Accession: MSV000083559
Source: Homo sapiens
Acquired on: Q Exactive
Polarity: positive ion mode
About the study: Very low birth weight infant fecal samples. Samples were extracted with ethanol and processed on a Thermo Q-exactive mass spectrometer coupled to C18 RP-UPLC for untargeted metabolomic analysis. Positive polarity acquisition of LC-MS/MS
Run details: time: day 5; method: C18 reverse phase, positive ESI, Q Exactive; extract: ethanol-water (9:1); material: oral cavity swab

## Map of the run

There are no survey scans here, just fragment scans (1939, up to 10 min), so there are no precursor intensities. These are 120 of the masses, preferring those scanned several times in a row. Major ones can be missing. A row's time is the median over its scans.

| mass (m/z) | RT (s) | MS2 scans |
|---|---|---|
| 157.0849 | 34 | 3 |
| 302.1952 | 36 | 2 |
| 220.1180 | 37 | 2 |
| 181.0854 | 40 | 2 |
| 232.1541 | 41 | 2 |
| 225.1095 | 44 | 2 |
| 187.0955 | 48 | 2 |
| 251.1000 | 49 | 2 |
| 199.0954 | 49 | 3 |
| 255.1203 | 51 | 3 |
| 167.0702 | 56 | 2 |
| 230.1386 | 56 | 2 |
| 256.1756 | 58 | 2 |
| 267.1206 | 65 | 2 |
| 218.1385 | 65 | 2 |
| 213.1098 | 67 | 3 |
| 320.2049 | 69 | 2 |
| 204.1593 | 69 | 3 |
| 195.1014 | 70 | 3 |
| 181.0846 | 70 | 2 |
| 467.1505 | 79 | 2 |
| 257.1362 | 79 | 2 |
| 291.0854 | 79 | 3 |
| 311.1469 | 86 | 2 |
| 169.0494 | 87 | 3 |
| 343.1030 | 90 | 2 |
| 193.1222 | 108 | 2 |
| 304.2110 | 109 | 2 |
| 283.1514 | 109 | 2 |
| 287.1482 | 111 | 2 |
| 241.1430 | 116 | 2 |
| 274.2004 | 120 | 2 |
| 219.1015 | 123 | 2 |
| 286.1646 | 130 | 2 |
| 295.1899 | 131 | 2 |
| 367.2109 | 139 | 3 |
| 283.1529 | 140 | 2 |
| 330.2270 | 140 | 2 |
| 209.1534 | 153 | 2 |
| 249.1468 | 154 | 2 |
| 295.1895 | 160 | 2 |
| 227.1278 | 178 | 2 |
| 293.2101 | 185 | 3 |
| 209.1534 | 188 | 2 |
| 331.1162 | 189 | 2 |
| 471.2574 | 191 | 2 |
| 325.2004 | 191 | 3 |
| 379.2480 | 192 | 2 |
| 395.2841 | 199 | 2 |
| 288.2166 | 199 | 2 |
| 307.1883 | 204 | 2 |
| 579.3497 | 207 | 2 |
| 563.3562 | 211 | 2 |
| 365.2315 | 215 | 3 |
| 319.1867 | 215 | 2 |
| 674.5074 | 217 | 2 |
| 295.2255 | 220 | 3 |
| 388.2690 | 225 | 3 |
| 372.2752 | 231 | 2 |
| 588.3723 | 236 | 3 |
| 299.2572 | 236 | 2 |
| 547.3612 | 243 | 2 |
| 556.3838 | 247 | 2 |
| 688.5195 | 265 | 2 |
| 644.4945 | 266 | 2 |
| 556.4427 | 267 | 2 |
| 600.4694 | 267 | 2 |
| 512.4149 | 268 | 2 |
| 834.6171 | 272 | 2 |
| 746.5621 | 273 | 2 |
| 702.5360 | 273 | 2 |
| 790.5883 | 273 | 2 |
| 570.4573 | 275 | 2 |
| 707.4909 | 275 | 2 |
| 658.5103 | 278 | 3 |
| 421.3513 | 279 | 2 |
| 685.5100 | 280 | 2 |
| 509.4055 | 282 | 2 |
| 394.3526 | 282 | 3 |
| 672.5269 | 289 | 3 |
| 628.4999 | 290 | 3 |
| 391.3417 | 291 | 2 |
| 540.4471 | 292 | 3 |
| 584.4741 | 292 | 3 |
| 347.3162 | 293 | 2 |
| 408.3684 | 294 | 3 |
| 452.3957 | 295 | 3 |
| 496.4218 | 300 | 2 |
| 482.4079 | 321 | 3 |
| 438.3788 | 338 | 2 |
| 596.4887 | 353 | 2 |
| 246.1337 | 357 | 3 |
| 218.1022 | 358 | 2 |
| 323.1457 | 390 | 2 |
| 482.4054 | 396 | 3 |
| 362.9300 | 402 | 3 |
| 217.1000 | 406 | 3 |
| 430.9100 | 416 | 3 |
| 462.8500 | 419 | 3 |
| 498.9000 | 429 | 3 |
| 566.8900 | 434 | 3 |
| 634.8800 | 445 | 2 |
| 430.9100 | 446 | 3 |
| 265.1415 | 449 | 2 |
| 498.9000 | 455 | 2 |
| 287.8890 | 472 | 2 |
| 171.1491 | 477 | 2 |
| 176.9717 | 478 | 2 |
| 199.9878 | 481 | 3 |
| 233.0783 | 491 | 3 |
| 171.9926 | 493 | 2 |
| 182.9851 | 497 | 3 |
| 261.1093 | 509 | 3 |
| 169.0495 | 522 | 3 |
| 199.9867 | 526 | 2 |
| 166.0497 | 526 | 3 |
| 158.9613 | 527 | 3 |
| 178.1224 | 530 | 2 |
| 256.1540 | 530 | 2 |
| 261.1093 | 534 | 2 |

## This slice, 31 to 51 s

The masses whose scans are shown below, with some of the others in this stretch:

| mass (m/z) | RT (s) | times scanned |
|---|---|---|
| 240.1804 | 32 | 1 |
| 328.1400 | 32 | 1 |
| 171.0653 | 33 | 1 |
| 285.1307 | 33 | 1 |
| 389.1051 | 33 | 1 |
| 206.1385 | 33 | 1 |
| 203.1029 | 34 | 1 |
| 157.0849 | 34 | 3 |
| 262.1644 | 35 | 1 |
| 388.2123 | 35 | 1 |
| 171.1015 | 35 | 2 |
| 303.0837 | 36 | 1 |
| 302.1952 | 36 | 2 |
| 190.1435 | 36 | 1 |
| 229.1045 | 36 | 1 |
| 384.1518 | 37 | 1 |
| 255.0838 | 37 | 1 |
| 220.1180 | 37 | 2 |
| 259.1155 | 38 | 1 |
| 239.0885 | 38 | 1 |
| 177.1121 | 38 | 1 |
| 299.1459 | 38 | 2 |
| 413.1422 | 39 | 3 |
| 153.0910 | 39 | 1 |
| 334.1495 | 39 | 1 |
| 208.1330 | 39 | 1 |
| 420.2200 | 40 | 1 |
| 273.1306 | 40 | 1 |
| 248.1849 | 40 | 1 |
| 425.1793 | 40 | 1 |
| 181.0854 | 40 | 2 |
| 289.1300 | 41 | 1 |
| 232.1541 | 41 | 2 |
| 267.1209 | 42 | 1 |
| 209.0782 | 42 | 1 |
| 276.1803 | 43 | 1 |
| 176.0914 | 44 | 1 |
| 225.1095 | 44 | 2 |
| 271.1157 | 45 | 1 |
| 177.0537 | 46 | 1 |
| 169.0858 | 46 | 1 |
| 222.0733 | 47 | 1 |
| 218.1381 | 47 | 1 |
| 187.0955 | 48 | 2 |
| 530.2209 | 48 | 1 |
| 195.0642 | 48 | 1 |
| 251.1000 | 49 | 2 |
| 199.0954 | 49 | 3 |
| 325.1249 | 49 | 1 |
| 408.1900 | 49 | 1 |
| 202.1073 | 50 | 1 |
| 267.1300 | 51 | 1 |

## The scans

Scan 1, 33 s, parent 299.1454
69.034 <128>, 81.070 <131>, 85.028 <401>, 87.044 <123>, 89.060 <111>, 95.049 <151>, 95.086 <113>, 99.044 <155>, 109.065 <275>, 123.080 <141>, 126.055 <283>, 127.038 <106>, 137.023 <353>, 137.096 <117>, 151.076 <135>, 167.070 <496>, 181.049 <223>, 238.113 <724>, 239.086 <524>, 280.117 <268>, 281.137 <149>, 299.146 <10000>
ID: Ion C13H24NaO6+, likely [M+Na]+ of C13H24O6; structure open. This scan alone may not settle the call. Confidence 0.70.
Peak formulas, by exact mass: 69.034 C4H5O+; 81.070 C6H9+; 85.028 C4H5O2+; 87.044 C4H7O2+; 89.060 C4H9O2+; 95.049 C6H7O+; 95.086 C7H11+; 99.044 C5H7O2+; 109.065 C7H9O+; 127.038 C6H7O3+; 137.023 C7H5O3+; 137.096 C9H13O+; 151.076 C9H11O2+; 281.137 C13H22NaO5+ (loss of H2O); 299.146 C13H24NaO6+ precursor

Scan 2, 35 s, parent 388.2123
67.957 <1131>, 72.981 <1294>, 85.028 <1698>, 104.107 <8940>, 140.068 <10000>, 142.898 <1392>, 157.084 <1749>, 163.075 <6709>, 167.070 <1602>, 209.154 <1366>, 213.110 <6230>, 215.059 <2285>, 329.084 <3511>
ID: Tentative composition C22H30NO5+. This scan alone may not settle the call.

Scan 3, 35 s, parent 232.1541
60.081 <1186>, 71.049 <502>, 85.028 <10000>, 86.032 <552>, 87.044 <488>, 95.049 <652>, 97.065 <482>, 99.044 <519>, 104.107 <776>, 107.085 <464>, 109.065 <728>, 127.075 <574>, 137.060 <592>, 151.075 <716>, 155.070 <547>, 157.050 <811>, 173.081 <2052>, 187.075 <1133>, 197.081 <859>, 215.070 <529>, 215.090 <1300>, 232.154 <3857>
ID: CAR 4:0, C11H21NO4, [M+H]+; acylcarnitine by its class-specific fragments. The spectrum gives chain length, not branching or attachment site.
Peak formulas, by exact mass: 60.081 C3H10N+ (loss of C8H12O4); 71.049 C4H7O+ (loss of C7H15NO3); 85.028 C4H5O2+ (loss of C7H17NO2); 87.044 C4H7O2+ (loss of C7H15NO2); 95.049 C6H7O+; 97.065 C6H9O+ (loss of C5H13NO3); 99.044 C5H7O2+ (loss of C6H15NO2); 104.107 C5H14NO+ (loss of C6H8O3); 107.085 C8H11+; 109.065 C7H9O+; 127.075 C7H11O2+ (loss of C4H11NO2); 137.060 C8H9O2+; 151.075 C9H11O2+; 155.070 C8H11O3+; 173.081 C8H13O4+ (loss of C3H9N); 232.154 C11H22NO4+ precursor

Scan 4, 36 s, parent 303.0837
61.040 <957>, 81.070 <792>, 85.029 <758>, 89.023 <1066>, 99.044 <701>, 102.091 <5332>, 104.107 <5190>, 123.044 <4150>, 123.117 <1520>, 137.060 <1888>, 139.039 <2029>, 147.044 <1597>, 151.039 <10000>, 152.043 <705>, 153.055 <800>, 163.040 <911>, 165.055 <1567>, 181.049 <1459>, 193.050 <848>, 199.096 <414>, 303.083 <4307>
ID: Fragments with one fitting formula: 104.107 C5H14NO+, 89.023 C3H5O3+, 85.029 C4H5O2+, 81.070 C6H9+. Ranked ion formulas (unconfirmed): C11H15N2O8+, score 0.27. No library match.

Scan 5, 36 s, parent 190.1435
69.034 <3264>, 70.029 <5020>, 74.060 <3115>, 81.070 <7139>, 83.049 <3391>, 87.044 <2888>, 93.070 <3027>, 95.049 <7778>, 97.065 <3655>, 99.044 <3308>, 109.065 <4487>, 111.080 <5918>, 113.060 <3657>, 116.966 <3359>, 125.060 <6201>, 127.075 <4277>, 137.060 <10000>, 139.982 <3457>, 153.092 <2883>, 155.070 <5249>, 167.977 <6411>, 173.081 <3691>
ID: Composition C9H20NO3+; not identified further. Confidence 0.93.
Peak formulas, by exact mass: 69.034 C4H5O+; 81.070 C6H9+; 83.049 C5H7O+; 87.044 C4H7O2+ (loss of C5H13NO); 93.070 C7H9+; 95.049 C6H7O+; 97.065 C6H9O+; 99.044 C5H7O2+; 109.065 C7H9O+; 111.080 C7H11O+; 113.060 C6H9O2+; 127.075 C7H11O2+

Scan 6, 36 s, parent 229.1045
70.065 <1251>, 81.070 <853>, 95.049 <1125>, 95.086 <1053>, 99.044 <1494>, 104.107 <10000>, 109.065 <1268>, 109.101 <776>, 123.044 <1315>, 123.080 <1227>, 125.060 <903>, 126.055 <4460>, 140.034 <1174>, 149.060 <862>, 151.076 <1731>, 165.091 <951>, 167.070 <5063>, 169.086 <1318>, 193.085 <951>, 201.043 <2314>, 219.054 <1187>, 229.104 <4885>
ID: Fragments with one fitting formula: 70.065 C4H8N+. Formula: undetermined. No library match.

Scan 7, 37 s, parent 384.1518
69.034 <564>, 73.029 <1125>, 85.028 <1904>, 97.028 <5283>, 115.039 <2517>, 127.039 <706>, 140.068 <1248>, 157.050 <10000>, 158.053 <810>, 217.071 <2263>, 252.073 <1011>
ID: Ion C14H26NO11+, likely [M+NH4]+ of C14H22O11; structure open. Confidence 0.99. Class: Organooxygen compounds.
Peak formulas, by exact mass: 69.034 C4H5O+; 73.029 C3H5O2+; 85.028 C4H5O2+; 97.028 C5H5O2+; 115.039 C5H7O3+; 127.039 C6H7O3+; 157.050 C7H9O4+; 217.071 C9H13O6+ (loss of C5H13NO5); 252.073 C8H14NO8+ (loss of C6H12O3)

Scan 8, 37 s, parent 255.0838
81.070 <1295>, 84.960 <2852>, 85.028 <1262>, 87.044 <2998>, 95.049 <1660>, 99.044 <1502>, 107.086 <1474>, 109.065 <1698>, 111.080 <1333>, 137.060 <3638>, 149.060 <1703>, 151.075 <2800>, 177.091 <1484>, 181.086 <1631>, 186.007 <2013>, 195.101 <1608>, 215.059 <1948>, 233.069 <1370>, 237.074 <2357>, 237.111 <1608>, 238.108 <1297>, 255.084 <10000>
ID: Ion C10H16NaO6+, likely [M+Na]+ of C10H16O6; structure open. Confidence 0.82.
Peak formulas, by exact mass: 81.070 C6H9+ (loss of C4H7NaO6); 85.028 C4H5O2+ (loss of C6H11NaO4); 87.044 C4H7O2+ (loss of C6H9NaO4); 95.049 C6H7O+ (loss of C4H9NaO5); 99.044 C5H7O2+ (loss of C5H9NaO4); 107.086 C8H11+ (loss of C2H5NaO6); 109.065 C7H9O+ (loss of C3H7NaO5); 111.080 C7H11O+ (loss of C3H5NaO5); 137.060 C8H9O2+; 149.060 C9H9O2+; 151.075 C9H11O2+; 181.086 C10H13O3+; 237.074 C10H14NaO5+ (loss of H2O); 255.084 C10H16NaO6+ precursor

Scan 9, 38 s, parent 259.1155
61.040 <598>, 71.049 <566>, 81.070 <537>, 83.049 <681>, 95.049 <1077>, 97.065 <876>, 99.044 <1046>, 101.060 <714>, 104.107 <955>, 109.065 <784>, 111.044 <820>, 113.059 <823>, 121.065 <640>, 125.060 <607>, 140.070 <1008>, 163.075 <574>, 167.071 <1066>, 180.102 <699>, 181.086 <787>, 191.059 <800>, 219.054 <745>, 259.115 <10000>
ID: Fragments with one fitting formula: 104.107 C5H14NO+, 81.070 C6H9+, 71.049 C4H7O+. Formula: undetermined. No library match.

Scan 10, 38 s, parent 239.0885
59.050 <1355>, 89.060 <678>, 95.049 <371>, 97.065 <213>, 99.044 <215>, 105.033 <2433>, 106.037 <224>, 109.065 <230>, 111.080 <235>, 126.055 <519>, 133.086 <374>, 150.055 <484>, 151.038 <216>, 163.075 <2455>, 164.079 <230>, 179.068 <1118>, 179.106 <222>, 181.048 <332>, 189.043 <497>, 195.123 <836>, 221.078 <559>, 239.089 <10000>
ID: Tentative composition C10H16NaO5+. Confidence 0.60.
Peak formulas, by exact mass: 59.050 C3H7O+ (loss of C7H9NaO4); 89.060 C4H9O2+ (loss of C6H7NaO3); 95.049 C6H7O+ (loss of C4H9NaO4); 97.065 C6H9O+ (loss of C4H7NaO4); 99.044 C5H7O2+ (loss of C5H9NaO3); 105.033 C7H5O+; 109.065 C7H9O+ (loss of C3H7NaO4); 111.080 C7H11O+ (loss of C3H5NaO4); 133.086 C6H13O3+ (loss of C4H3NaO2); 151.038 C8H7O3+; 163.075 C10H11O2+; 179.068 C8H12NaO3+ (loss of C2H4O2); 181.048 C7H10NaO4+ (loss of C3H6O); 221.078 C10H14NaO4+ (loss of H2O); 239.089 C10H16NaO5+ precursor

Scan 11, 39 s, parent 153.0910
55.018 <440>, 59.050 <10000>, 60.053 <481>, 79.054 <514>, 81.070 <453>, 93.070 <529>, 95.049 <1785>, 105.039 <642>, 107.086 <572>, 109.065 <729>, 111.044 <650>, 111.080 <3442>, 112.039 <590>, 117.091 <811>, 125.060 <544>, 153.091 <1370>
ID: Composition C9H13O2+; not identified further. Confidence 0.98.
Peak formulas, by exact mass: 55.018 C3H3O+ (loss of C6H10O); 59.050 C3H7O+ (loss of C6H6O); 79.054 C6H7+ (loss of C3H6O2); 81.070 C6H9+ (loss of C3H4O2); 93.070 C7H9+ (loss of C2H4O2); 95.049 C6H7O+ (loss of C3H6O); 107.086 C8H11+ (loss of CH2O2); 109.065 C7H9O+ (loss of C2H4O); 111.044 C6H7O2+ (loss of C3H6); 111.080 C7H11O+ (loss of C2H2O); 125.060 C7H9O2+ (loss of C2H4); 153.091 C9H13O2+ precursor

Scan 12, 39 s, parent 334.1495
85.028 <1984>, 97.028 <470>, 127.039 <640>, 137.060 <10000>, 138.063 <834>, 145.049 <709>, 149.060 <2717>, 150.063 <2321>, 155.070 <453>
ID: Tentative: 2-Hydroxy-4-(2-hydroxyethyl)phenyl-beta-D-glucopyranoside (C14H20O8, [M+NH4]+), OCCc1ccc(OC2OC(CO)C(O)C(O)C2O)c(O)c1, or a close isomer.
Peak formulas, by exact mass: 85.028 C4H5O2+; 127.039 C6H7O3+; 137.060 C8H9O2+ (loss of C6H15NO6); 145.049 C6H9O4+ (loss of C8H15NO4); 155.070 C8H11O3+ (loss of C6H13NO5)

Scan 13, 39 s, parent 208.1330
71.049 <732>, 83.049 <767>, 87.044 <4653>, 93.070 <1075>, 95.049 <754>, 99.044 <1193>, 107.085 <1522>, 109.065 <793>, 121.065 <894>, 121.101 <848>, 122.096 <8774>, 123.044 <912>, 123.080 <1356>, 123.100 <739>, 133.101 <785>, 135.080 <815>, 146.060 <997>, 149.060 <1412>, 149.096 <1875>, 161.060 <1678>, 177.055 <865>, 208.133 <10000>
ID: Composition C12H18NO2+; not identified further. Confidence 0.99.
Peak formulas, by exact mass: 71.049 C4H7O+ (loss of C8H11NO); 83.049 C5H7O+ (loss of C7H11NO); 87.044 C4H7O2+ (loss of C8H11N); 93.070 C7H9+ (loss of C5H9NO2); 95.049 C6H7O+ (loss of C6H11NO); 99.044 C5H7O2+ (loss of C7H11N); 107.085 C8H11+ (loss of C4H7NO2); 109.065 C7H9O+ (loss of C5H9NO); 121.065 C8H9O+ (loss of C4H9NO); 122.096 C8H12N+ (loss of C4H6O2); 123.044 C7H7O2+ (loss of C5H11N); 133.101 C10H13+ (loss of C2H5NO2); 135.080 C9H11O+ (loss of C3H7NO); 146.060 C9H8NO+; 149.060 C9H9O2+ (loss of C3H9N); 149.096 C10H13O+ (loss of C2H5NO); 208.133 C12H18NO2+ precursor

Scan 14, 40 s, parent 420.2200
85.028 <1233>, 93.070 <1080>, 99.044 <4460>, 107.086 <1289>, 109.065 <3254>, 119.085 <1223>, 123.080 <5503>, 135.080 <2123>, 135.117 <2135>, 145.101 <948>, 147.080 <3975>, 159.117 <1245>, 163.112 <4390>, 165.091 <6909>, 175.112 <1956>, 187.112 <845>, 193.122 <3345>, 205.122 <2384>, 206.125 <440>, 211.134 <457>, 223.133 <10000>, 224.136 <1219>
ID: Ion C19H34NO9+, likely [M+NH4]+ of C19H30O9; structure open. Confidence 0.93.
Peak formulas, by exact mass: 85.028 C4H5O2+; 93.070 C7H9+; 99.044 C5H7O2+; 107.086 C8H11+; 109.065 C7H9O+; 119.085 C9H11+; 135.080 C9H11O+; 135.117 C10H15+; 145.101 C11H13+; 147.080 C10H11O+; 159.117 C12H15+; 163.112 C11H15O+; 165.091 C10H13O2+; 175.112 C12H15O+; 187.112 C13H15O+; 193.122 C12H17O2+; 205.122 C13H17O2+; 211.134 C12H19O3+; 223.133 C13H19O3+ (loss of C6H15NO6)

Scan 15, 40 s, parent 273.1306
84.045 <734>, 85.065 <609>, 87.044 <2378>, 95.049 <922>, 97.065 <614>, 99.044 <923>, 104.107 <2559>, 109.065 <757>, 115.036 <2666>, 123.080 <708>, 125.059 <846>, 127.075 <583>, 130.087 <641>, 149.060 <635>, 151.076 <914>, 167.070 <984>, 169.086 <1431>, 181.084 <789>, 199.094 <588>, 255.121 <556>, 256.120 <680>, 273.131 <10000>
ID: Composition C11H22NaO6+; not identified further. This scan alone may not settle the call. Confidence 0.90.
Peak formulas, by exact mass: 85.065 C5H9O+ (loss of C6H13NaO5); 87.044 C4H7O2+ (loss of C7H15NaO4); 95.049 C6H7O+; 97.065 C6H9O+; 99.044 C5H7O2+; 109.065 C7H9O+; 115.036 C3H8NaO3+ (loss of C8H14O3); 125.059 C7H9O2+; 127.075 C7H11O2+; 149.060 C9H9O2+; 151.076 C9H11O2+; 167.070 C9H11O3+; 169.086 C9H13O3+; 181.084 C8H14NaO3+ (loss of C3H8O3); 199.094 C8H16NaO4+ (loss of C3H6O2); 255.121 C11H20NaO5+ (loss of H2O); 273.131 C11H22NaO6+ precursor

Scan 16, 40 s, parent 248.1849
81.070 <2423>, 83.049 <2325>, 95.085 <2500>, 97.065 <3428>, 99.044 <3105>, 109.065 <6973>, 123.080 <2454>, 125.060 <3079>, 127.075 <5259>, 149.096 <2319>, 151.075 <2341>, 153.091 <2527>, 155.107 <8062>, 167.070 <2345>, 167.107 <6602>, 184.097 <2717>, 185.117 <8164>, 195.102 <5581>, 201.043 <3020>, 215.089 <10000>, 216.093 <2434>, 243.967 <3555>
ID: Tentative composition C12H26NO4+. Confidence 0.62.
Peak formulas, by exact mass: 81.070 C6H9+; 83.049 C5H7O+; 95.085 C7H11+; 97.065 C6H9O+; 99.044 C5H7O2+; 109.065 C7H9O+; 125.060 C7H9O2+; 127.075 C7H11O2+; 149.096 C10H13O+; 153.091 C9H13O2+; 155.107 C9H15O2+; 167.107 C10H15O2+; 185.117 C10H17O3+

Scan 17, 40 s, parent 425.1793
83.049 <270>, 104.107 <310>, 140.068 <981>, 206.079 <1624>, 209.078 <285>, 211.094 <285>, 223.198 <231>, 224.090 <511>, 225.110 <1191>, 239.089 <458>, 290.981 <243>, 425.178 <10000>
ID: Ion C19H30NaO9+, likely [M+Na]+ of C19H30O9; structure open. Another ion of the same compound would help confirm this. Confidence 0.83.
Peak formulas, by exact mass: 83.049 C5H7O+; 209.078 C9H14NaO4+; 211.094 C9H16NaO4+; 225.110 C10H18NaO4+; 239.089 C10H16NaO5+ (loss of C9H14O4); 425.178 C19H30NaO9+ precursor

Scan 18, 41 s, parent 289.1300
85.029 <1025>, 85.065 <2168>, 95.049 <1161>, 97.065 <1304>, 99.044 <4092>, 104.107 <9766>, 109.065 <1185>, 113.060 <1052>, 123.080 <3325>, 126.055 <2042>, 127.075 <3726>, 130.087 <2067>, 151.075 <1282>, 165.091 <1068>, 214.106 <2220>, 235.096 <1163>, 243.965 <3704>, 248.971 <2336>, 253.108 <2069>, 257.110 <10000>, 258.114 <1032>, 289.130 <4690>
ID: Ion C14H17N4O3+, likely [M+H]+ of C14H16N4O3; structure open. This scan alone may not settle the call. Confidence 0.75.
Peak formulas, by exact mass: 85.029 C4H5O2+; 85.065 C5H9O+; 95.049 C6H7O+ (loss of C8H10N4O2); 97.065 C6H9O+ (loss of C8H8N4O2); 99.044 C5H7O2+ (loss of C9H10N4O); 109.065 C7H9O+ (loss of C7H8N4O2); 113.060 C6H9O2+ (loss of C8H8N4O); 126.055 C6H8NO2+ (loss of C8H9N3O); 127.075 C7H11O2+ (loss of C7H6N4O); 130.087 C6H12NO2+ (loss of C8H5N3O); 151.075 C9H11O2+ (loss of C5H6N4O); 165.091 C10H13O2+ (loss of C4H4N4O); 214.106 C8H14N4O3+•; 235.096 C14H11N4+ (loss of 3 H2O); 253.108 C14H13N4O+ (loss of 2 H2O); 289.130 C14H17N4O3+ precursor
Possible structures for C14H16N4O3 [M+H]+ (probability): Piromidic acid, CCn1cc(C(=O)O)c(=O)c2cnc(N3CCCC3)nc21 0.25; other 0.75

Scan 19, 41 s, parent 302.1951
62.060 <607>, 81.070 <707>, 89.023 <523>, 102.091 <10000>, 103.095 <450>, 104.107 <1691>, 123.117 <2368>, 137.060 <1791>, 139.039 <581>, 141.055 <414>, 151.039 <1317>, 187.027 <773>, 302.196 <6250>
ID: [M+H]+ of C15H27NO5; best candidate, uncertain: CC1(C)CC(OC(=O)CCC(=O)O)CC(C)(C)N1CCO. Confidence 0.59.
Peak formulas, by exact mass: 62.060 C2H8NO+; 81.070 C6H9+; 89.023 C3H5O3+; 102.091 C5H12NO+; 104.107 C5H14NO+ (loss of C10H14O4); 123.117 C9H15+ (loss of C6H13NO5); 137.060 C8H9O2+; 139.039 C7H7O3+; 141.055 C7H9O3+ (loss of C8H19NO2); 151.039 C8H7O3+; 302.196 C15H28NO5+ precursor
Possible structures for C15H27NO5 [M+H]+ (probability): CC1(C)CC(OC(=O)CCC(=O)O)CC(C)(C)N1CCO 0.59; CC1(C)CC(O)CC(C)(C)N1CCOC(=O)CCC(=O)O 0.05; CCON1C(C)(C)CC(OC(=O)CCC(=O)O)CC1(C)C 0.04; CC(O)N1C(C)(C)CC(OC(=O)CCC(=O)O)CC1(C)C 0.03; other 0.29

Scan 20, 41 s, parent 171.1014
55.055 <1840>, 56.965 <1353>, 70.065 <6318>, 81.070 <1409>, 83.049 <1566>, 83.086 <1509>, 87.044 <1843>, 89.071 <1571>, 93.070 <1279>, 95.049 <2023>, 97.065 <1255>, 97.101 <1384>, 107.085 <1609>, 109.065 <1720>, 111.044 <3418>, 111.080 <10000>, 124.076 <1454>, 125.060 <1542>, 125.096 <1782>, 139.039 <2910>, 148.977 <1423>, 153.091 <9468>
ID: Losses from the precursor: H2O to 153.091, C2H6O to 125.060, C2H4O2 to 111.080, CH2O2 + H2O to 107.085. Fragments with one fitting formula: 107.085 C8H11+, 97.101 C7H13+, 93.070 C7H9+, 87.044 C4H7O2+, 83.086 C6H11+, 81.070 C6H9+, 55.055 C4H7+. Formula: undetermined. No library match.

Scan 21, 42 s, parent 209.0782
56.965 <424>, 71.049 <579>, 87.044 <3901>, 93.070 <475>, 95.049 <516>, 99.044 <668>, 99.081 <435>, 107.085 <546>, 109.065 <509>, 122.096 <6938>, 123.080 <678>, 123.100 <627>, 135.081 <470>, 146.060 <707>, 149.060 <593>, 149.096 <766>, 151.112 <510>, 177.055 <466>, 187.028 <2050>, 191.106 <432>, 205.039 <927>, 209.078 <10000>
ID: Composition C9H14NaO4+; not identified further. Another ion of the same compound would help confirm this.

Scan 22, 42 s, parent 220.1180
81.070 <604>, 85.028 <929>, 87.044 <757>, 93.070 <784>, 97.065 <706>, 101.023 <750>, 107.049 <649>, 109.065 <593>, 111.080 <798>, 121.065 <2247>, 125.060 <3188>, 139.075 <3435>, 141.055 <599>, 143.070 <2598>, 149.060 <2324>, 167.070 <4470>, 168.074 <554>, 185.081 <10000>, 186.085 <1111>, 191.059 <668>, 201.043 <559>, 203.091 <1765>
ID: Composition C9H18NO5+; not identified further. Confidence 1.00.
Peak formulas, by exact mass: 81.070 C6H9+ (loss of C3H9NO5); 85.028 C4H5O2+ (loss of C5H13NO3); 87.044 C4H7O2+ (loss of C5H11NO3); 93.070 C7H9+; 97.065 C6H9O+ (loss of C3H9NO4); 101.023 C4H5O3+ (loss of C5H13NO2); 107.049 C7H7O+; 109.065 C7H9O+; 111.080 C7H11O+ (loss of C2H7NO4); 121.065 C8H9O+; 125.060 C7H9O2+; 139.075 C8H11O2+; 141.055 C7H9O3+; 143.070 C7H11O3+ (loss of C2H7NO2); 149.060 C9H9O2+; 167.070 C9H11O3+ (loss of 2 H2O + NH3); 185.081 C9H13O4+ (loss of H2O + NH3); 203.091 C9H15O5+ (loss of NH3)

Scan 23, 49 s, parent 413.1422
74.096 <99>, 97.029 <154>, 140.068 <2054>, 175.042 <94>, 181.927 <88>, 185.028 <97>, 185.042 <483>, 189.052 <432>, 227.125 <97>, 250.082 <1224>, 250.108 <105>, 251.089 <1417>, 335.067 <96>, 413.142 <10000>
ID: Ion C17H26NaO10+, likely [M+Na]+ of C17H26O10; structure open. Confidence 0.96.
Peak formulas, by exact mass: 97.029 C5H5O2+; 185.042 C6H10NaO5+; 189.052 C9H10NaO3+; 227.125 C10H20NaO4+ (loss of C7H6O6); 250.082 C11H15NaO5+•; 251.089 C11H16NaO5+ (loss of C6H10O5); 413.142 C17H26NaO10+ precursor
Possible structures for C17H26O10 [M+Na]+ (probability): COc1cc(CC(O)CO)cc(OC)c1OC1OC(CO)C(O)C(O)C1O 0.48; other 0.52

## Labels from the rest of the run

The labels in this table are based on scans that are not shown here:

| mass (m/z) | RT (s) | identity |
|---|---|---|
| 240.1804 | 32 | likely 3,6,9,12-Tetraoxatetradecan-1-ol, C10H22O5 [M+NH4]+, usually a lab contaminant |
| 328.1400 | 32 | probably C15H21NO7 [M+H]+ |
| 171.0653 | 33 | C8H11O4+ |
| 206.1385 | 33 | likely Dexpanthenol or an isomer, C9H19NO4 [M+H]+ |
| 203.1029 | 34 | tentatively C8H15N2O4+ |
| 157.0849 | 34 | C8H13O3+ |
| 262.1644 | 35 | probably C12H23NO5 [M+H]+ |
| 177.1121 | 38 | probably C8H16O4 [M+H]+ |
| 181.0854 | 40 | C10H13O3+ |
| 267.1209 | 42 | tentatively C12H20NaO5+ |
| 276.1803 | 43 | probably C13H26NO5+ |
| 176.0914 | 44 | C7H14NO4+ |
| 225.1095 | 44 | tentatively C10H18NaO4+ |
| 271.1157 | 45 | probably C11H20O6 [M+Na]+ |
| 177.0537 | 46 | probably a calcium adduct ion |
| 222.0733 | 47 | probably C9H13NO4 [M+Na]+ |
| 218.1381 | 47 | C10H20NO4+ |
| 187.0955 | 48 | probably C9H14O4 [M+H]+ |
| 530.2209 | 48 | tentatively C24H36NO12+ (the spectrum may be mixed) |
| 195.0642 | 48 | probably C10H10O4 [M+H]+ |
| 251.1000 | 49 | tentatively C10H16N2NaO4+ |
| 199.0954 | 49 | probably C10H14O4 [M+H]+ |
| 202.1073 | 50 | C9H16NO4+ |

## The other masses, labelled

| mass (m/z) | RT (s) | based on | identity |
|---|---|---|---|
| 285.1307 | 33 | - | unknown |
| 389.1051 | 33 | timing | probably [M+Na]+ of the molecule that gives 384.1518 (C14H22O11) |
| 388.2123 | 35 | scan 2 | tentatively C22H30NO5+ |
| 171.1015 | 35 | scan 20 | unknown |
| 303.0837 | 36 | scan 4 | unknown |
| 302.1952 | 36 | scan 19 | tentatively CC1(C)CC(OC(=O)CCC(=O)O)CC(C)(C)N1CCO, C15H27NO5 [M+H]+, usually a lab contaminant |
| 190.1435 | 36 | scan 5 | C9H20NO3+ |
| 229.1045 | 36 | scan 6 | unknown |
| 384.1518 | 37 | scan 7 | probably C14H22O11 [M+NH4]+ |
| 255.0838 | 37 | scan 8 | probably C10H16O6 [M+Na]+ |
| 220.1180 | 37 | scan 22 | C9H18NO5+ |
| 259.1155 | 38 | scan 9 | unknown |
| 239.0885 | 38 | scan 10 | tentatively C10H16NaO5+ |
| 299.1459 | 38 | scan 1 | probably C13H24O6 [M+Na]+ |
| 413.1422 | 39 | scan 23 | probably C17H26O10 [M+Na]+ |
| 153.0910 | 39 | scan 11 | C9H13O2+ |
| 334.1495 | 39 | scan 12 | tentatively 2-Hydroxy-4-(2-hydroxyethyl)phenyl-beta-D-glucopyranoside or an isomer, C14H20O8 [M+NH4]+ |
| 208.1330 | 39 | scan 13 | C12H18NO2+ |
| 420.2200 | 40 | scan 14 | probably C19H30O9 [M+NH4]+ |
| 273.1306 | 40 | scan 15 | probably C11H22NaO6+ |
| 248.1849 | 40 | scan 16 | tentatively C12H26NO4+ |
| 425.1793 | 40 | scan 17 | probably C19H30O9 [M+Na]+ |
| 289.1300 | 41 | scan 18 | probably C14H16N4O3 [M+H]+ |
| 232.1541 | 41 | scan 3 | CAR 4:0, C11H21NO4 [M+H]+ |
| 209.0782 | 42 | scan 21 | probably C9H14NaO4+ |
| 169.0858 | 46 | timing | probably [M+H-H2O]+ of the molecule that gives 187.0955 (C9H14O4) |
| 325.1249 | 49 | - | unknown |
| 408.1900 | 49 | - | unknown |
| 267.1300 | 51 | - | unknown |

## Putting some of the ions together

- At 37 s, 2 masses probably come from one molecule, C14H22O11: 384.1518 [M+NH4]+ and 389.1051 [M+Na]+.
- At 48 s, 2 masses probably come from one molecule, C9H14O4: 187.0955 [M+H]+ and 169.0858 [M+H-H2O]+.